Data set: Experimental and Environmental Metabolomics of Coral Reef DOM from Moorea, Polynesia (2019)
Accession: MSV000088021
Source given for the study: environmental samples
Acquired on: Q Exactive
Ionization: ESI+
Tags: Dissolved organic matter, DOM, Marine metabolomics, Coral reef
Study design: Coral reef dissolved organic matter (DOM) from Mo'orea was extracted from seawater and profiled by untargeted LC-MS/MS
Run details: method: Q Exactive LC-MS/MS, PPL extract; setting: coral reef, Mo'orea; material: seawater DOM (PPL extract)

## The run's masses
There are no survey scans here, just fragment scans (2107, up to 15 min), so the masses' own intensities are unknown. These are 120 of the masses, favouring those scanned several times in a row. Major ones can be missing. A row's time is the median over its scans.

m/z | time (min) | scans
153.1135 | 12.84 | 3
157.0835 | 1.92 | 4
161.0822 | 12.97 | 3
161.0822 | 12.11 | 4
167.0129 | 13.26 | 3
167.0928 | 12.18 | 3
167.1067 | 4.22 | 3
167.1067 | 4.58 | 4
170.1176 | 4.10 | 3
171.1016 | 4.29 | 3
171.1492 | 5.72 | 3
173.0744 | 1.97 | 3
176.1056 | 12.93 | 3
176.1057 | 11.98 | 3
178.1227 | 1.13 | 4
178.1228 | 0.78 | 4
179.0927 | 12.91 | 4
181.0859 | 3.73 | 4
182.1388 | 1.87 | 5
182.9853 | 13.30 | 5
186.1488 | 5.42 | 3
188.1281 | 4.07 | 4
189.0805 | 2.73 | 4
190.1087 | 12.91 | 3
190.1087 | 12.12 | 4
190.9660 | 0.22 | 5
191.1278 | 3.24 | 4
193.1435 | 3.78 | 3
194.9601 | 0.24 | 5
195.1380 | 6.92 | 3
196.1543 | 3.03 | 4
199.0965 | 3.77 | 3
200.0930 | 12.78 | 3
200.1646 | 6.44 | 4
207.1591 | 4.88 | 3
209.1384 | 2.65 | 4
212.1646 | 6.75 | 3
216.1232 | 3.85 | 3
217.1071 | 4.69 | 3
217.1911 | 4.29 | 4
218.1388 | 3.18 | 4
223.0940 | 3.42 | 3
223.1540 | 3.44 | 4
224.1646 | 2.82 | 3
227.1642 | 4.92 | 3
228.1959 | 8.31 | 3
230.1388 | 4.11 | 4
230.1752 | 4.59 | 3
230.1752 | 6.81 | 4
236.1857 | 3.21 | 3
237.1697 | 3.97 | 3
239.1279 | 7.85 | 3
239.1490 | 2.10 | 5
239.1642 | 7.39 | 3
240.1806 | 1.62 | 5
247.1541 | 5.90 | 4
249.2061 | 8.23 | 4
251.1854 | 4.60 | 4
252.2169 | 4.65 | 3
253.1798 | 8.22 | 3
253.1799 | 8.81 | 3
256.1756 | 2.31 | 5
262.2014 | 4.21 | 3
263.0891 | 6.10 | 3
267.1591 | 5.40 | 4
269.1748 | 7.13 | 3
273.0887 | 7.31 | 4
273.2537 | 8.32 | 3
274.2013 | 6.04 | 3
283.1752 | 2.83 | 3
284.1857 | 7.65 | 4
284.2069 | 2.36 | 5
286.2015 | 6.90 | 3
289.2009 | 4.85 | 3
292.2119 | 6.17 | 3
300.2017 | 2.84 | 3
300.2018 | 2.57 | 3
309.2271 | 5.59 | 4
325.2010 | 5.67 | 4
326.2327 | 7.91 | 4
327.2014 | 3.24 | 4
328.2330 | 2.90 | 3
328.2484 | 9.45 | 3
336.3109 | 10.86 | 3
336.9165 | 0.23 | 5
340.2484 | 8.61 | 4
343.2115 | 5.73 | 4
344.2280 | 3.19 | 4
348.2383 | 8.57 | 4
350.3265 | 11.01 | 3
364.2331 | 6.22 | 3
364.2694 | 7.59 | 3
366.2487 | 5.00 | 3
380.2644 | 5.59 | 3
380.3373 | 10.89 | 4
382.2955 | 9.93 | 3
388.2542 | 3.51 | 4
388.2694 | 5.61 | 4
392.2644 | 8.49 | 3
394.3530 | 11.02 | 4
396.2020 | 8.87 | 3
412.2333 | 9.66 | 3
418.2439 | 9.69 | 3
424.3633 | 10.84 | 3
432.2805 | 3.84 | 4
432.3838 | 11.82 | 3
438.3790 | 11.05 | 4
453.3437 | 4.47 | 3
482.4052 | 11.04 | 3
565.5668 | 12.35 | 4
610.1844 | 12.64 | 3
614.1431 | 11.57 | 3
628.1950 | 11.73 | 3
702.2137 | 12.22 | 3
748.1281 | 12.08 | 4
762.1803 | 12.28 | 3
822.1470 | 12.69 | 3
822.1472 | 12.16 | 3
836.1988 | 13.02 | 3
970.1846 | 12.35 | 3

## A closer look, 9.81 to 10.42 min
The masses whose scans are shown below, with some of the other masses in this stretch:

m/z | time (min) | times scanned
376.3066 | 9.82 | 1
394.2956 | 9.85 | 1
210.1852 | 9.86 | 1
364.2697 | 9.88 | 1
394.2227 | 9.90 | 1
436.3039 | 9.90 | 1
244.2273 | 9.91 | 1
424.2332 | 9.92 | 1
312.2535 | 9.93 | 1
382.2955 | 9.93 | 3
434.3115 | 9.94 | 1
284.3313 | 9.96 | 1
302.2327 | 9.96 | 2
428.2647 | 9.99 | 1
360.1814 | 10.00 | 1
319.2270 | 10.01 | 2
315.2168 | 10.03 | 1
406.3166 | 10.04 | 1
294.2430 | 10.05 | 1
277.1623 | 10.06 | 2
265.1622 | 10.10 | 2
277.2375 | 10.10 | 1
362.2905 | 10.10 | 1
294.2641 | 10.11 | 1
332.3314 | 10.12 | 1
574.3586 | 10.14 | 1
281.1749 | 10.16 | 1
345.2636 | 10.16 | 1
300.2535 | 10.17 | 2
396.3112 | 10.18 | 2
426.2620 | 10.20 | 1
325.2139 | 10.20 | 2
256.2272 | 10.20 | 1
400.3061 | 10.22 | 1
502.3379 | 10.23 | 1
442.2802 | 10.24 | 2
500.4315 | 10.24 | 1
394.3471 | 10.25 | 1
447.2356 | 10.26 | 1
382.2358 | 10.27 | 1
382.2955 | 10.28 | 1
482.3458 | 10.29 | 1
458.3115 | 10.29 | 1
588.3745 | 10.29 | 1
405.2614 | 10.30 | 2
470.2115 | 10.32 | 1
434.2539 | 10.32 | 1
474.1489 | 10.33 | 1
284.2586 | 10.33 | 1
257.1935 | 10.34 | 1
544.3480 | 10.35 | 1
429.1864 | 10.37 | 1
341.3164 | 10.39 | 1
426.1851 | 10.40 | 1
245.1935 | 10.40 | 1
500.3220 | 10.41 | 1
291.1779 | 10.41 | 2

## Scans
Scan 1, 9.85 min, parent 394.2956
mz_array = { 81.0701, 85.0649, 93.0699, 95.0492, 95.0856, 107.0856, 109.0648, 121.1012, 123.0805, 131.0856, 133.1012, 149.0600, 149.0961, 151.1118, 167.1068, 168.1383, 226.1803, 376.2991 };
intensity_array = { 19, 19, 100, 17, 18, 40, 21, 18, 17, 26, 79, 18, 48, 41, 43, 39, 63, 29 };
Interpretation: Ion formula C23H40NO4+; adduct and structure open. Estimated probability 0.97. Class: Fatty Acyls.
Assigned peaks: 81.0701 C6H9+; 85.0649 C5H9O+; 93.0699 C7H9+; 95.0492 C6H7O+; 95.0856 C7H11+; 107.0856 C8H11+; 109.0648 C7H9O+; 123.0805 C8H11O+; 131.0856 C10H11+; 133.1012 C10H13+; 149.0600 C9H9O2+; 149.0961 C10H13O+; 151.1118 C10H15O+; 167.1068 C10H15O2+; 168.1383 C10H18NO+; 226.1803 C13H24NO2+

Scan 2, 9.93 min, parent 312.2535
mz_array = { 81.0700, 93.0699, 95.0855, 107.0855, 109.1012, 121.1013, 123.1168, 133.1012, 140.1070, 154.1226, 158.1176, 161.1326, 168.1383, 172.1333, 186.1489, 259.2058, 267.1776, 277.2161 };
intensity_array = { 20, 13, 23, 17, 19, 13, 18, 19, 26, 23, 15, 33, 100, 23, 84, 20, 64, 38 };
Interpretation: Ion formula C18H34NO3+; adduct and structure open. Estimated probability 0.99.
Assigned peaks: 81.0700 C6H9+; 93.0699 C7H9+; 95.0855 C7H11+; 107.0855 C8H11+; 109.1012 C8H13+; 123.1168 C9H15+; 133.1012 C10H13+; 154.1226 C9H16NO+; 158.1176 C8H16NO2+; 161.1326 C12H17+; 168.1383 C10H18NO+; 172.1333 C9H18NO2+; 186.1489 C10H20NO2+; 259.2058 C18H27O+ (2 H2O + NH3 lost); 277.2161 C18H29O2+ (H2O + NH3 lost)

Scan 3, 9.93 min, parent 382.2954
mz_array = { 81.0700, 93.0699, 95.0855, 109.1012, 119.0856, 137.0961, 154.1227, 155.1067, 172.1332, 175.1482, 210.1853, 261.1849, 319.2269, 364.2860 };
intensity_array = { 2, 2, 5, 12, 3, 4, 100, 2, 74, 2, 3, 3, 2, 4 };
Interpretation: Ion formula C22H40NO4+; adduct and structure open. Estimated probability 0.99.
Assigned peaks: 95.0855 C7H11+; 109.1012 C8H13+; 154.1227 C9H16NO+; 172.1332 C9H18NO2+

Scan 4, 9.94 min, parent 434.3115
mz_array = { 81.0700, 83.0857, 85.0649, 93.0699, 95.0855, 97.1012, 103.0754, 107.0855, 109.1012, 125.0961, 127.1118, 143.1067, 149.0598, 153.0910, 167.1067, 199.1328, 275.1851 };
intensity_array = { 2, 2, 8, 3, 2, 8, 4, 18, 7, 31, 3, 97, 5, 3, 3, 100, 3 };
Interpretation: Likely formula C22H40O7 ([M+NH4]+, ion C22H44NO7+). Estimated probability 0.90.
Assigned peaks: 85.0649 C5H9O+; 97.1012 C7H13+; 103.0754 C5H11O2+; 107.0855 C8H11+; 109.1012 C8H13+; 125.0961 C8H13O+; 143.1067 C8H15O2+; 149.0598 C9H9O2+; 199.1328 C11H19O3+

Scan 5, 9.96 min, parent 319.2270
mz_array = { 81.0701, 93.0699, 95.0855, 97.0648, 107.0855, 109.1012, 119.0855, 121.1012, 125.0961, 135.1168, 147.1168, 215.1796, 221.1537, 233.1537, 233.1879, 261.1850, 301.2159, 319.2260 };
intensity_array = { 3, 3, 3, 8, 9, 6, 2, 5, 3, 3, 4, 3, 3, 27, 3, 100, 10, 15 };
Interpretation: Ion formula C20H31O3+; adduct and structure open. May be an in-source fragment. Estimated probability 1.00.
Assigned peaks: 97.0648 C6H9O+; 107.0855 C8H11+; 109.1012 C8H13+; 147.1168 C11H15+; 233.1537 C15H21O2+ (C5H10O lost); 261.1850 C17H25O2+ (C3H6O lost); 301.2159 C20H29O2+ (H2O lost); 319.2260 C20H31O3+ precursor

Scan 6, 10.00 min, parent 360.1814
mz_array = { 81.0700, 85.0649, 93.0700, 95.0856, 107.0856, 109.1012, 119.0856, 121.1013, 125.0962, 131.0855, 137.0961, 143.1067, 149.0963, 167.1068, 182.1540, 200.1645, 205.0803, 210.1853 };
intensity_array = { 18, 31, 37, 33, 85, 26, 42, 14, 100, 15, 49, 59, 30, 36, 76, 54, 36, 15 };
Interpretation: Ion formula probably C20H26NO5+. A better scan would help confirm this. Estimated probability 0.86.
Assigned peaks: 81.0700 C6H9+; 85.0649 C5H9O+; 93.0700 C7H9+; 95.0856 C7H11+; 107.0856 C8H11+; 109.1012 C8H13+; 119.0856 C9H11+; 125.0962 C8H13O+; 131.0855 C10H11+; 137.0961 C9H13O+; 143.1067 C8H15O2+; 149.0963 C10H13O+; 167.1068 C10H15O2+; 182.1540 C11H20NO+

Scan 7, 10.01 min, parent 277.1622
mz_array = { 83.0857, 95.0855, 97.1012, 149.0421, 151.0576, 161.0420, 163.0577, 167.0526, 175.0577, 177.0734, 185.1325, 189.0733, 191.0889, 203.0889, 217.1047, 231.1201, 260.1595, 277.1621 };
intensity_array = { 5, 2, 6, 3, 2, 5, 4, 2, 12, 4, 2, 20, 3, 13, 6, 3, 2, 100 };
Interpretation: Ion formula C17H25OS+; adduct and structure open. Estimated probability 0.91.
Assigned peaks: 83.0857 C6H11+; 95.0855 C7H11+; 97.1012 C7H13+; 149.0421 C9H9S+; 151.0576 C9H11S+; 161.0420 C10H9S+; 163.0577 C10H11S+; 167.0526 C9H11OS+; 175.0577 C11H11S+; 177.0734 C11H13S+; 185.1325 C14H17+ (C3H8OS lost); 189.0733 C12H13S+ (C5H12O lost); 191.0889 C12H15S+ (C5H10O lost); 203.0889 C13H15S+ (C4H10O lost); 217.1047 C14H17S+ (C3H8O lost); 231.1201 C15H19S+ (C2H6O lost); 260.1595 C17H24S+•; 277.1621 C17H25OS+ precursor

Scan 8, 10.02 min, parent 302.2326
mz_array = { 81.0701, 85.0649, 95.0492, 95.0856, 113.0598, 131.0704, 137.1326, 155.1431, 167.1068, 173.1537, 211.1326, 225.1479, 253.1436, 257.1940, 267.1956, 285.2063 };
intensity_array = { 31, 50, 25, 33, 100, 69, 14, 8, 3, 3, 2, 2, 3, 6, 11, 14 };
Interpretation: Ion formula C16H32NO4+; adduct and structure open. Estimated probability 1.00.
Assigned peaks: 81.0701 C6H9+; 85.0649 C5H9O+; 95.0492 C6H7O+; 95.0856 C7H11+; 113.0598 C6H9O2+; 131.0704 C6H11O3+; 137.1326 C10H17+; 155.1431 C10H19O+; 267.1956 C16H27O3+ (H2O + NH3 lost); 285.2063 C16H29O4+ (NH3 lost)

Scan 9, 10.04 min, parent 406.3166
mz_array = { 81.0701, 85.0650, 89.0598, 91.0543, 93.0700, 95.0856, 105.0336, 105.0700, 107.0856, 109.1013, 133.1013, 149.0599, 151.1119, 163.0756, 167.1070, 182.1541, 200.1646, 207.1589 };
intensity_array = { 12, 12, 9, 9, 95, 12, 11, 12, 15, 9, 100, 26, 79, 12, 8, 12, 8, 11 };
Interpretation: Ion formula probably C21H44NO6+. This ion alone may not settle the call. Estimated probability 0.65.
Assigned peaks: 81.0701 C6H9+; 85.0650 C5H9O+; 91.0543 C7H7+; 93.0700 C7H9+; 95.0856 C7H11+; 105.0336 C7H5O+; 105.0700 C8H9+; 107.0856 C8H11+; 109.1013 C8H13+; 133.1013 C10H13+; 149.0599 C9H9O2+; 151.1119 C10H15O+; 163.0756 C10H11O2+; 167.1070 C10H15O2+; 182.1541 C11H20NO+; 200.1646 C11H22NO2+; 207.1589 C10H23O4+

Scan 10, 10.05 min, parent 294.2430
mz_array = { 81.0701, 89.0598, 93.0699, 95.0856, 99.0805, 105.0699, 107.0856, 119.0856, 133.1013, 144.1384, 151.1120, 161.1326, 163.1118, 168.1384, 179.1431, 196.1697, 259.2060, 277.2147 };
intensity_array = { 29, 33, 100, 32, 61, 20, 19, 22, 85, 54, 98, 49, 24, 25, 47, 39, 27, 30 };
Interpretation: Ion formula C18H32NO2+; adduct and structure open. Estimated probability 0.99.
Assigned peaks: 81.0701 C6H9+; 93.0699 C7H9+; 95.0856 C7H11+; 99.0805 C6H11O+; 105.0699 C8H9+; 107.0856 C8H11+; 119.0856 C9H11+; 133.1013 C10H13+; 144.1384 C8H18NO+; 151.1120 C10H15O+; 161.1326 C12H17+; 163.1118 C11H15O+; 168.1384 C10H18NO+; 179.1431 C12H19O+; 196.1697 C12H22NO+ (C6H10O lost); 259.2060 C18H27O+ (H2O + NH3 lost)

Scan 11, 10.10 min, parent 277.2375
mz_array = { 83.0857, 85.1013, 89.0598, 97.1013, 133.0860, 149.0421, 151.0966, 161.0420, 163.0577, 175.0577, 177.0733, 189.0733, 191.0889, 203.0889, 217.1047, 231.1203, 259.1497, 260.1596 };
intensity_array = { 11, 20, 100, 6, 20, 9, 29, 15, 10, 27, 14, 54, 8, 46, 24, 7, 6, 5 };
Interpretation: Likely formula C15H32O4 ([M+H]+, ion C15H33O4+). Estimated probability 0.99.
Assigned peaks: 83.0857 C6H11+; 85.1013 C6H13+; 97.1013 C7H13+; 151.0966 C6H15O4+
Chance of each structure for C15H32O4 [M+H]+: 2-[2-(2-nonoxyethoxy)ethoxy]ethanol, CCCCCCCCCOCCOCCOCCO (15%); other (85%)

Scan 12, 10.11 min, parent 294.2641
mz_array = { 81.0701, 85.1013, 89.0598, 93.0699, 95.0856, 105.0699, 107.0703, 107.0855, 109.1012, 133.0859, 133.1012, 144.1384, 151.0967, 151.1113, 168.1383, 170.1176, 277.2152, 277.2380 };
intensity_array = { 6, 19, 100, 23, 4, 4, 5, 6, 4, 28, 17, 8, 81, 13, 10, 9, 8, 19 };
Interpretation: Appears at about the same time as scan 11, and together they fit one molecule, C15H32O4, as [M+H]+ there and [M+NH4]+ here. So this ion is probably C15H36NO4+.
Assigned peaks: 81.0701 C6H9+; 85.1013 C6H13+; 93.0699 C7H9+; 107.0703 C4H11O3+; 107.0855 C8H11+; 109.1012 C8H13+; 133.1012 C10H13+; 151.0967 C6H15O4+; 151.1113 C10H15O+; 277.2380 C15H33O4+ (NH3 lost)
Chance of each structure for C15H32O4 [M+NH4]+: 2-[2-(2-nonoxyethoxy)ethoxy]ethanol, CCCCCCCCCOCCOCCOCCO (45%); 2-[2-[2-(7-methyloctoxy)ethoxy]ethoxy]ethanol, CC(C)CCCCCCOCCOCCOCCO (4%); other (51%)

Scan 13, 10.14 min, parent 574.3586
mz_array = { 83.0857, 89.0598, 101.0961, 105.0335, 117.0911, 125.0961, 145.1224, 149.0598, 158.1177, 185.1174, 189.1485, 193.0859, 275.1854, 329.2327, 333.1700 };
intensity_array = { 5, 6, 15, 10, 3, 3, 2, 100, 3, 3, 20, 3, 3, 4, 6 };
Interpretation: Likely formula C29H48O10 ([M+NH4]+, ion C29H52NO10+). Estimated probability 0.98.
Assigned peaks: 83.0857 C6H11+; 89.0598 C4H9O2+; 101.0961 C6H13O+; 105.0335 C7H5O+; 149.0598 C9H9O2+; 189.1485 C10H21O3+; 329.2327 C18H33O5+

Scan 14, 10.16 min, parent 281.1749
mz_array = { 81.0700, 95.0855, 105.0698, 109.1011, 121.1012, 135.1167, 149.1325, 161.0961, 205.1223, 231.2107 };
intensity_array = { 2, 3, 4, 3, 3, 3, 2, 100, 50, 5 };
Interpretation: Likely formula C16H24O4 ([M+H]+, ion C16H25O4+). Estimated probability 1.00.
Assigned peaks: 161.0961 C11H13O+; 205.1223 C13H17O2+ (C3H8O2 lost)
Chance of each structure for C16H24O4 [M+H]+: COCCOCCOC(=O)c1ccc(C(C)(C)C)cc1 (in silico) (18%); other (82%)

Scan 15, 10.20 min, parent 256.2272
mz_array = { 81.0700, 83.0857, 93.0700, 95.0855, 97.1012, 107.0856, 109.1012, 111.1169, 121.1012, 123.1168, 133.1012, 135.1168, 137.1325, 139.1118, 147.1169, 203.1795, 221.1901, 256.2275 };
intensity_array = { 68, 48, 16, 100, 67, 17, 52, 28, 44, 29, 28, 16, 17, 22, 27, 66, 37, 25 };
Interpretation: Ion formula C15H30NO2+; adduct and structure open. Estimated probability 0.99.
Assigned peaks: 81.0700 C6H9+; 83.0857 C6H11+; 93.0700 C7H9+; 95.0855 C7H11+; 97.1012 C7H13+; 107.0856 C8H11+; 109.1012 C8H13+; 111.1169 C8H15+; 123.1168 C9H15+; 133.1012 C10H13+; 135.1168 C10H15+; 137.1325 C10H17+; 139.1118 C9H15O+; 203.1795 C15H23+ (2 H2O + NH3 lost); 221.1901 C15H25O+ (H2O + NH3 lost); 256.2275 C15H30NO2+ precursor

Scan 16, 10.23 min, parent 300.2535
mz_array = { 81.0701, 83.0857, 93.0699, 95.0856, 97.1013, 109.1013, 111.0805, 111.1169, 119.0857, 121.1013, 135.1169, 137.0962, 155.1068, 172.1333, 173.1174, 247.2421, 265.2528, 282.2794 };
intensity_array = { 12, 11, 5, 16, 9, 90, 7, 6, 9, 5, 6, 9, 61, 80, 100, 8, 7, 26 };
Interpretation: Ion formula C17H34NO3+; adduct and structure open. Estimated probability 0.97.
Assigned peaks: 81.0701 C6H9+; 83.0857 C6H11+; 93.0699 C7H9+; 95.0856 C7H11+; 97.1013 C7H13+; 109.1013 C8H13+; 111.0805 C7H11O+; 111.1169 C8H15+; 119.0857 C9H11+; 135.1169 C10H15+; 137.0962 C9H13O+; 155.1068 C9H15O2+; 172.1333 C9H18NO2+; 173.1174 C9H17O3+

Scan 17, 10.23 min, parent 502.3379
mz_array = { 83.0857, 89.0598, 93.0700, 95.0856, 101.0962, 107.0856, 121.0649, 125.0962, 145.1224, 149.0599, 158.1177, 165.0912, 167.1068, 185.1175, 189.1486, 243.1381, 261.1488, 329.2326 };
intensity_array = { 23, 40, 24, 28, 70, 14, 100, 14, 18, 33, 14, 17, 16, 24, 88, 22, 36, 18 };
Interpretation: Likely formula C26H44O8 ([M+NH4]+, ion C26H48NO8+). Estimated probability 0.86.
Assigned peaks: 83.0857 C6H11+; 89.0598 C4H9O2+; 93.0700 C7H9+; 95.0856 C7H11+; 101.0962 C6H13O+; 107.0856 C8H11+; 121.0649 C8H9O+; 125.0962 C8H13O+; 145.1224 C8H17O2+; 149.0599 C9H9O2+; 158.1177 C8H16NO2+; 165.0912 C10H13O2+; 167.1068 C10H15O2+; 185.1175 C10H17O3+; 189.1486 C10H21O3+; 243.1381 C16H19O2+; 261.1488 C16H21O3+; 329.2326 C18H33O5+

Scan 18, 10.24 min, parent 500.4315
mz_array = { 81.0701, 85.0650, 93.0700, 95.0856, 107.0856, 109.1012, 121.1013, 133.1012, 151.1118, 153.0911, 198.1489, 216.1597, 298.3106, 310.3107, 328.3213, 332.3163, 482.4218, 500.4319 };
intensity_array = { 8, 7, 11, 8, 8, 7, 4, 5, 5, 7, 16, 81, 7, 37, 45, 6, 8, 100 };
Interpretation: Ion formula probably C29H58NO5+. Estimated probability 0.72.
Assigned peaks: 81.0701 C6H9+; 85.0650 C5H9O+; 93.0700 C7H9+; 95.0856 C7H11+; 107.0856 C8H11+; 109.1012 C8H13+; 133.1012 C10H13+; 151.1118 C10H15O+; 153.0911 C9H13O2+; 198.1489 C11H20NO2+; 216.1597 C11H22NO3+; 298.3106 C19H40NO+; 310.3107 C20H40NO+; 328.3213 C20H42NO2+; 332.3163 C19H42NO3+; 482.4218 C29H56NO4+ (H2O lost); 500.4319 C29H58NO5+ precursor

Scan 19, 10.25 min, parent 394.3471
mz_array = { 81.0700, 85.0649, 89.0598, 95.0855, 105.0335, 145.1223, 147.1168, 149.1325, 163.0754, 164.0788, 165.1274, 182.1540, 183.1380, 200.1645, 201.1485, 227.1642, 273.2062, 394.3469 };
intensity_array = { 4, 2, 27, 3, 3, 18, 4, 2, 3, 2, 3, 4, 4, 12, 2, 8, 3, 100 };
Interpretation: By mass alone: 165.1274 C11H17O+, 149.1325 C11H17+, 147.1168 C11H15+, 145.1223 C8H17O2+, 95.0855 C7H11+, 89.0598 C4H9O2+, 85.0649 C5H9O+, 81.0700 C6H9+. Commonly read as 89.0598 (polyethylene glycol unit), though other structures fit.

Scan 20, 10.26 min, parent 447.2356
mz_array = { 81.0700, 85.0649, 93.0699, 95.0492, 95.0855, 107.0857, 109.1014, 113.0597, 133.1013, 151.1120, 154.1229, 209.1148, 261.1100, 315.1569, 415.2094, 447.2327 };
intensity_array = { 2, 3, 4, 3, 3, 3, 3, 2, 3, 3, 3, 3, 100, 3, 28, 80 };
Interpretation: Formula candidates: C23H36NaO7+ 0.10. Neutral losses: CH4O to 415.2094.

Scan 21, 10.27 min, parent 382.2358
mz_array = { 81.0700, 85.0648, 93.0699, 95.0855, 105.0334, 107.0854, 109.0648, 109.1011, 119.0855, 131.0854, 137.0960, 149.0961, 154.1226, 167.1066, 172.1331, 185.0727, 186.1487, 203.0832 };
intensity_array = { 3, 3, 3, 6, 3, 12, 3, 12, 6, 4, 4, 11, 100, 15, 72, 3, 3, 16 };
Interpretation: By mass alone: 172.1331 C9H18NO2+, 154.1226 C9H16NO+, 149.0961 C10H13O+, 119.0855 C9H11+, 109.1011 C8H13+, 107.0854 C8H11+, 95.0855 C7H11+.

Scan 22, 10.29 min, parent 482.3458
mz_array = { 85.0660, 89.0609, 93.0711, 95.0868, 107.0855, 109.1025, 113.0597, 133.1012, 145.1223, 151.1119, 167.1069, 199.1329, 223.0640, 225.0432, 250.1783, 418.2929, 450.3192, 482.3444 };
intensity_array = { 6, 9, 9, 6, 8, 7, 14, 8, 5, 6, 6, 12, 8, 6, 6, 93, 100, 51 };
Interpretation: Ion formula probably C25H49NNaO6+. This ion alone may not settle the call. Estimated probability 0.58.
Assigned peaks: 107.0855 C8H11+; 113.0597 C6H9O2+; 133.1012 C10H13+; 145.1223 C8H17O2+; 151.1119 C10H15O+; 167.1069 C10H15O2+; 199.1329 C11H19O3+; 250.1783 C13H25NNaO2+; 450.3192 C24H45NNaO5+ (CH4O lost); 482.3444 C25H49NNaO6+ precursor

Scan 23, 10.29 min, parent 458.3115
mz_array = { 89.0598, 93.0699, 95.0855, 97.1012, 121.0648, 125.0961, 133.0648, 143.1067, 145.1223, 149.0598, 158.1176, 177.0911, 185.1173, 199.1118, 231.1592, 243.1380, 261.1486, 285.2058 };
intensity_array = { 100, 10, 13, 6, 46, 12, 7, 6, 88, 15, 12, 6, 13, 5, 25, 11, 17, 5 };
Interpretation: Likely formula C24H40O7 ([M+NH4]+, ion C24H44NO7+). Estimated probability 0.89.
Assigned peaks: 93.0699 C7H9+; 95.0855 C7H11+; 97.1012 C7H13+; 121.0648 C8H9O+; 125.0961 C8H13O+; 133.0648 C9H9O+; 143.1067 C8H15O2+; 145.1223 C8H17O2+; 149.0598 C9H9O2+; 158.1176 C8H16NO2+; 177.0911 C11H13O2+; 185.1173 C10H17O3+; 199.1118 C14H15O+; 231.1592 C12H23O4+; 243.1380 C16H19O2+; 285.2058 C16H29O4+
Chance of each structure for C24H40O7 [M+NH4]+: CCCCOCCOCCOC(=O)CCCCCCC(O)OCCOc1ccccc1 (in silico) (10%); other (90%)

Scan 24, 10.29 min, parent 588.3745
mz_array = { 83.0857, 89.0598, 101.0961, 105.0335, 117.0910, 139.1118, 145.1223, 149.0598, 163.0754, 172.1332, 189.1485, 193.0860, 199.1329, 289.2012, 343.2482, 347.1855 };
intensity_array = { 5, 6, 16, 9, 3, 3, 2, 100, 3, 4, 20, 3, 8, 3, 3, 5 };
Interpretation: Likely formula C30H50O10 ([M+NH4]+, ion C30H54NO10+). Estimated probability 0.96. Class: Benzene and substituted derivatives.
Assigned peaks: 83.0857 C6H11+; 89.0598 C4H9O2+; 101.0961 C6H13O+; 105.0335 C7H5O+; 149.0598 C9H9O2+; 189.1485 C10H21O3+; 199.1329 C11H19O3+

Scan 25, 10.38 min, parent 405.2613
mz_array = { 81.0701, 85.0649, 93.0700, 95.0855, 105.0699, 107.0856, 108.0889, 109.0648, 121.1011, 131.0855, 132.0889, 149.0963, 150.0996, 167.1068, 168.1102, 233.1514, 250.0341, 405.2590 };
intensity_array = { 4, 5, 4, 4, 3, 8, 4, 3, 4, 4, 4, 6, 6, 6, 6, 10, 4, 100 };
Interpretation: Ion formula probably C22H38NaO5+. Estimated probability 0.66.
Assigned peaks: 81.0701 C6H9+; 85.0649 C5H9O+; 93.0700 C7H9+; 95.0855 C7H11+; 105.0699 C8H9+; 107.0856 C8H11+; 109.0648 C7H9O+; 131.0855 C10H11+; 149.0963 C10H13O+; 167.1068 C10H15O2+; 233.1514 C13H22NaO2+; 405.2590 C22H38NaO5+ precursor

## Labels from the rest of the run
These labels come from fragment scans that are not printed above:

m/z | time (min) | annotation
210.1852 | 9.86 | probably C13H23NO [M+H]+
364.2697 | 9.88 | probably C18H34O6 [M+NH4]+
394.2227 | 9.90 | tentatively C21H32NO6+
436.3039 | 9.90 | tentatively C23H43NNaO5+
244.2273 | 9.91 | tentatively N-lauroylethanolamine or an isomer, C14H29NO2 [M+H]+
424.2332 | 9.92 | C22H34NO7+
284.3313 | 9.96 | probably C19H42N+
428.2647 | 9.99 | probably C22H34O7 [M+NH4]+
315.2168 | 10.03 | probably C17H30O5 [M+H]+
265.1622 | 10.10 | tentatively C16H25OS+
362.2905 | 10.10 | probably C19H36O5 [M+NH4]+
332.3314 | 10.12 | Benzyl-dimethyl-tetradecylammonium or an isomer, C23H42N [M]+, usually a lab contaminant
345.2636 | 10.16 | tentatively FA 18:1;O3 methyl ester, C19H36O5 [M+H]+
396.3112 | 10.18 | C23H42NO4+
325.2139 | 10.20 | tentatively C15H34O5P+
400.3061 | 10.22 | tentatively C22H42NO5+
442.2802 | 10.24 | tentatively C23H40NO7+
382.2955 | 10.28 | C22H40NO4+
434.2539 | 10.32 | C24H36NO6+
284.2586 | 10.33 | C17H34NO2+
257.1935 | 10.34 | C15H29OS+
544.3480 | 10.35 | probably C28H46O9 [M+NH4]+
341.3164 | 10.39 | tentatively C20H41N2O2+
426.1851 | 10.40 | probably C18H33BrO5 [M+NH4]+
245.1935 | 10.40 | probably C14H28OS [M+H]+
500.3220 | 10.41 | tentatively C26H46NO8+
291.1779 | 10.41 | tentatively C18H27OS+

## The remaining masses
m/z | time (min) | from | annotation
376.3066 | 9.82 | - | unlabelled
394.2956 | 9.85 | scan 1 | C23H40NO4+
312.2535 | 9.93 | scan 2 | C18H34NO3+
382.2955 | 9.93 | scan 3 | C22H40NO4+
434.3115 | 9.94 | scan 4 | probably C22H40O7 [M+NH4]+
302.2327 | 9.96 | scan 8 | C16H32NO4+
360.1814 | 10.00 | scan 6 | tentatively C20H26NO5+
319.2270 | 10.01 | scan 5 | C20H31O3+
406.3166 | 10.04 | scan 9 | tentatively C21H44NO6+
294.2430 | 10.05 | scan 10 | C18H32NO2+
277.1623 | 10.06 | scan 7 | C17H25OS+
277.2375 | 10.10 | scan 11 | probably C15H32O4 [M+H]+
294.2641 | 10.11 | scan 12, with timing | probably [M+NH4]+ of the molecule that gives 277.2375 (C15H32O4)
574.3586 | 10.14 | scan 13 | probably C29H48O10 [M+NH4]+
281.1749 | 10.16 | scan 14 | probably C16H24O4 [M+H]+
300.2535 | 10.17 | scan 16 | C17H34NO3+
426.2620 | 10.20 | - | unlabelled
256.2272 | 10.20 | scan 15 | C15H30NO2+
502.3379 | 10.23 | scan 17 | probably C26H44O8 [M+NH4]+
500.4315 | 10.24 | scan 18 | tentatively C29H58NO5+
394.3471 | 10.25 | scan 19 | unlabelled
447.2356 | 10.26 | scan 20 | unlabelled
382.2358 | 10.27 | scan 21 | unlabelled
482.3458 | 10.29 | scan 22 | tentatively C25H49NNaO6+
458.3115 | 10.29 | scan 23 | probably C24H40O7 [M+NH4]+
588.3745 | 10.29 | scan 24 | probably C30H50O10 [M+NH4]+
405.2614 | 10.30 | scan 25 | tentatively C22H38NaO5+
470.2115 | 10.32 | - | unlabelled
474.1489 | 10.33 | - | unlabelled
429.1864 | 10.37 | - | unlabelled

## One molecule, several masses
- At 10.10 min, 2 masses probably come from one molecule, C15H32O4: 277.2375 [M+H]+ and 294.2641 [M+NH4]+.